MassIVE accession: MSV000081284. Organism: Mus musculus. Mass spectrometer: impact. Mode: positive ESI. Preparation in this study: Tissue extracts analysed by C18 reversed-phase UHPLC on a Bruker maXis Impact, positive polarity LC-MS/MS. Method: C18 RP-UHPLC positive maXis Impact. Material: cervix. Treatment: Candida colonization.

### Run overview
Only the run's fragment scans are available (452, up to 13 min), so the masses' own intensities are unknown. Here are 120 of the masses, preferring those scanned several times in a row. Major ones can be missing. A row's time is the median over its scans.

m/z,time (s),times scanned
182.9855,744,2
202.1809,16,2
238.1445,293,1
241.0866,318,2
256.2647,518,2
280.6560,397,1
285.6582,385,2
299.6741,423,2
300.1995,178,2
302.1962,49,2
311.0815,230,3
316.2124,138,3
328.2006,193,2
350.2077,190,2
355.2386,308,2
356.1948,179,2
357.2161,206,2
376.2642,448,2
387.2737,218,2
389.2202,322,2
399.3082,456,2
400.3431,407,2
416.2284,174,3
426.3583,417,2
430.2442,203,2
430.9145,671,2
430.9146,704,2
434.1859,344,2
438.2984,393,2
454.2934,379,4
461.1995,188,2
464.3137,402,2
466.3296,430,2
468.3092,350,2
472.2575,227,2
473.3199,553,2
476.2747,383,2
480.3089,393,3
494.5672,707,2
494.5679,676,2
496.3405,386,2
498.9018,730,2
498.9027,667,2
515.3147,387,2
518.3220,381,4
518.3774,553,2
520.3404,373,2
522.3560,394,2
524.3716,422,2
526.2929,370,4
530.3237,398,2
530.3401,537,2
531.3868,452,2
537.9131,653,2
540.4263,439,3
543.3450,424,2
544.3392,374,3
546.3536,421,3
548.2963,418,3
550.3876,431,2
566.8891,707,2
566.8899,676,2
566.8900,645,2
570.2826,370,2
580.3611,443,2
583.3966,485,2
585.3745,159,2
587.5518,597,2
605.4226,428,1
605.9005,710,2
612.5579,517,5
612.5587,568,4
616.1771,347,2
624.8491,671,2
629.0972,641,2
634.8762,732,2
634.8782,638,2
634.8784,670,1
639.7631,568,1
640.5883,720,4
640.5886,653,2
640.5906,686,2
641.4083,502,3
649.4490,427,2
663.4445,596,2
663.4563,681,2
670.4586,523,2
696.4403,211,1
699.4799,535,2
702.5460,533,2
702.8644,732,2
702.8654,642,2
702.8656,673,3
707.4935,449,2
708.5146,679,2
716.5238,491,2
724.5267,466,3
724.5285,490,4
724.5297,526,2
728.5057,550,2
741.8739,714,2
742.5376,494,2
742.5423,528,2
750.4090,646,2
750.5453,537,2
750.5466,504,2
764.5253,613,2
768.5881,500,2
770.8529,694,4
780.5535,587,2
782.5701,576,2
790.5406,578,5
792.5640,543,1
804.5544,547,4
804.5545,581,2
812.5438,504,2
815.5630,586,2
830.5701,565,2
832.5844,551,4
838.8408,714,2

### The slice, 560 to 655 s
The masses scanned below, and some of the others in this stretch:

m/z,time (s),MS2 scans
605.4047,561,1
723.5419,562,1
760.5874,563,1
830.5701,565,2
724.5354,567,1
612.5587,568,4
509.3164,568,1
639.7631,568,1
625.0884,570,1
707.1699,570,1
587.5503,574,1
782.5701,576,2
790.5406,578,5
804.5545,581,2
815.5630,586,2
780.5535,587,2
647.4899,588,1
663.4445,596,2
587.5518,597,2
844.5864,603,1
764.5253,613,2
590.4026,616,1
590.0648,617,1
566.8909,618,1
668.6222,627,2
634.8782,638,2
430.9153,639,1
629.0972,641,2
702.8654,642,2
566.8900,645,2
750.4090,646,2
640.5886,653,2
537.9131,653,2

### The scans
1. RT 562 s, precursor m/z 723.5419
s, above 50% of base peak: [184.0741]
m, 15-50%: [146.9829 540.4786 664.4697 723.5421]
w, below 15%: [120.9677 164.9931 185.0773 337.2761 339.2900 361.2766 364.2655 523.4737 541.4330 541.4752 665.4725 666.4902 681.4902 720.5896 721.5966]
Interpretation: Composition C39H77N2NaO6P+; not identified further. Likely class: Sphingolipids. This scan alone may not settle the call.
Peak formulas, by exact mass:
  723.5421 C39H77N2NaO6P+ precursor
  664.4697 C36H68NNaO6P+ loss of C3H9N
  364.2655 C25H34NO+
  146.9829 C2H5NaO4P+

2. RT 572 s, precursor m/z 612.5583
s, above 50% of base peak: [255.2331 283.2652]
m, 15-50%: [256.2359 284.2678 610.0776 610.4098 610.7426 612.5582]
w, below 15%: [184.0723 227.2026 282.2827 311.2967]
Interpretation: Likely formula C37H74NO5 ([M]+, ion C37H74NO5+). This scan alone may not settle the call.
Peak formulas, by exact mass:
  612.5582 C37H74NO5+ precursor
  311.2967 C20H39O2+
  283.2652 C18H35O2+
  255.2331 C16H31O2+
Possible structures for C37H74NO5 [M]+ (probability):
  CCCCCCCCCCCCCCCC(=O)OCC[N+](C)(CCO)CCOC(=O)CCCCCCCCCCCCC (in silico) 0.15
  none of these 0.85

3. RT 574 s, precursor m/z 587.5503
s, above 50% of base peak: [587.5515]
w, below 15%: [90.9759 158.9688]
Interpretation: Reads as inorganic or metal-containing ion. This scan alone may not settle the call.

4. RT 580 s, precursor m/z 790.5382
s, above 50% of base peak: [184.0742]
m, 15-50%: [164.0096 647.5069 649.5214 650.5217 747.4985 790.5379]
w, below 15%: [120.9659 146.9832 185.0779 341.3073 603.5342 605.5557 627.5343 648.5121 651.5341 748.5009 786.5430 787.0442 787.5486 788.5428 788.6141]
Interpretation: Ion formula probably C45H77NO8P+. Likely class: Glycerophospholipids.
Peak formulas, by exact mass:
  790.5379 C45H77NO8P+ precursor
  747.4985 C43H72O8P+ loss of C2H5N
  651.5341 C43H71O4+
  649.5214 C43H69O4+
  647.5069 C43H67O4+
  627.5343 C41H71O4+
  605.5557 C42H71NO+•
  603.5342 C39H71O4+
  341.3073 C21H41O3+
  184.0742 C5H15NO4P+

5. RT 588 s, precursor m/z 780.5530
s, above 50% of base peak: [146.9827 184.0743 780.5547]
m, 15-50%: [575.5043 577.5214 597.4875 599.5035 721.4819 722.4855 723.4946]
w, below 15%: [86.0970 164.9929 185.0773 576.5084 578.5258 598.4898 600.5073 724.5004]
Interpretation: Tentatively the lipid PC 34:2 (C42H80NO8P, [M+Na]+).
Peak formulas, by exact mass:
  780.5547 C42H80NNaO8P+ precursor
  723.4946 C39H73NaO8P+ loss of C3H7N
  721.4819 C39H71NaO8P+ loss of C3H9N
  577.5214 C37H69O4+
  164.9929 C2H7NaO5P+
  146.9827 C2H5NaO4P+
  86.0970 C5H12N+

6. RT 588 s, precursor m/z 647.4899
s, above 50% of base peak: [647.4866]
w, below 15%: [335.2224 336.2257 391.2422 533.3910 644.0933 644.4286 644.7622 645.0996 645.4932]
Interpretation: Ion formula probably C37H68NaO7+. This scan alone may not settle the call.

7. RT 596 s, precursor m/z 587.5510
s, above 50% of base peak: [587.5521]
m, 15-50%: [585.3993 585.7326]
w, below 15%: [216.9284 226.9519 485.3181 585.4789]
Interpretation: Composition C36H72N2NaO2+; not identified further. Another ion of the same compound would help confirm this.

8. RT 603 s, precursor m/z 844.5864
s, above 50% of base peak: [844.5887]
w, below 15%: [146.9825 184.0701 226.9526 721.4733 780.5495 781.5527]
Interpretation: Ion formula probably C49H83NO8P+. This scan alone may not settle the call.

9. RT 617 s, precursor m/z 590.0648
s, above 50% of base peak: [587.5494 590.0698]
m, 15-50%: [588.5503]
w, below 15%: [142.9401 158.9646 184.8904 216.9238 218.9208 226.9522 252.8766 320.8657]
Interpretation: Reads as inorganic or metal-containing ion. This scan alone may not settle the call.

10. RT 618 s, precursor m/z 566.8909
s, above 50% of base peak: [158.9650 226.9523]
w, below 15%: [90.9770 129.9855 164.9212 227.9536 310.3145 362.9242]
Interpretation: Reads as salt cluster ion.

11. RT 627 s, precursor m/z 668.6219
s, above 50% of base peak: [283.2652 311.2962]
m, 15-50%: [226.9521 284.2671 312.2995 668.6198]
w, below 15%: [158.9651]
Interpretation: Ion formula probably C41H82NO5+.
Peak formulas, by exact mass:
  668.6198 C41H82NO5+ precursor
  311.2962 C20H39O2+
  283.2652 C18H35O2+

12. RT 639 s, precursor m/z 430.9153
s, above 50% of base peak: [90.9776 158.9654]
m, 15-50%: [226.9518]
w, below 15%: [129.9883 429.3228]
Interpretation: Reads as salt cluster ion.

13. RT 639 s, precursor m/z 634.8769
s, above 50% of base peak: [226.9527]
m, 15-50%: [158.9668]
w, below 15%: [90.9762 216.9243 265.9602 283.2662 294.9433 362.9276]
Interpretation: Reads as salt cluster ion.

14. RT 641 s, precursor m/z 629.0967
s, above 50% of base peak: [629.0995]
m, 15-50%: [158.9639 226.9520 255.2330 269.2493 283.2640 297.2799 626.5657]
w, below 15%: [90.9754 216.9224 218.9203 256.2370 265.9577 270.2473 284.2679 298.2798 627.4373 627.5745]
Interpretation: Reads as inorganic or metal-containing ion. This scan alone may not settle the call.

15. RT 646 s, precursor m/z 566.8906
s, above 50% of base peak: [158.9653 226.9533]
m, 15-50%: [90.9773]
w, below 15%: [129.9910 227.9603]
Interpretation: Reads as salt cluster ion.

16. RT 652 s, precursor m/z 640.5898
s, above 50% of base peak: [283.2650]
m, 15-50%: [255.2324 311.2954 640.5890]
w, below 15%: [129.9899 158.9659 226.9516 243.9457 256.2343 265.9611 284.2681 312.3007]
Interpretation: Ion formula probably C39H78NO5+.
Peak formulas, by exact mass:
  640.5890 C39H78NO5+ precursor
  311.2954 C20H39O2+
  283.2650 C18H35O2+
  255.2324 C16H31O2+

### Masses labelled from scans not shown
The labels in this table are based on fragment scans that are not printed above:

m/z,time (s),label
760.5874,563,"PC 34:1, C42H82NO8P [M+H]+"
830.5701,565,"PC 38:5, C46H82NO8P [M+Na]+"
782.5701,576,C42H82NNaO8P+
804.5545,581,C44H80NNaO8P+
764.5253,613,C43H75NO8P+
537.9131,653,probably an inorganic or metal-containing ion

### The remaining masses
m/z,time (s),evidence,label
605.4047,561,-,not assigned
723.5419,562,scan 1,probably C39H77N2NaO6P+
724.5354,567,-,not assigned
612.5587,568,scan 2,probably C37H74NO5 [M]+
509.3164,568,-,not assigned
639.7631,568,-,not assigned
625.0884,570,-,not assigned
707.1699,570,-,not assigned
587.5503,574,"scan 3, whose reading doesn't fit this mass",not assigned
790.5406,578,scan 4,tentatively C45H77NO8P+
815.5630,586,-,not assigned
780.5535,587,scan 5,"tentatively PC 34:2, C42H80NO8P [M+Na]+"
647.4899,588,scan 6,tentatively C37H68NaO7+
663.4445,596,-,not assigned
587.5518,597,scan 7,probably C36H72N2NaO2+
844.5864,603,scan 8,tentatively C49H83NO8P+
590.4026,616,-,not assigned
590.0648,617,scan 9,probably an inorganic or metal-containing ion
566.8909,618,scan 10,probably a salt cluster ion
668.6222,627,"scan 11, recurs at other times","tentatively C41H82NO5+ (perhaps background, or a peak's tail)"
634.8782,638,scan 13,probably a salt cluster ion
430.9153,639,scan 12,probably a salt cluster ion
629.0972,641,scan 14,probably an inorganic or metal-containing ion
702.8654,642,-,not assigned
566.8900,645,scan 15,probably a salt cluster ion
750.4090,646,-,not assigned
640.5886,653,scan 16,tentatively C39H78NO5+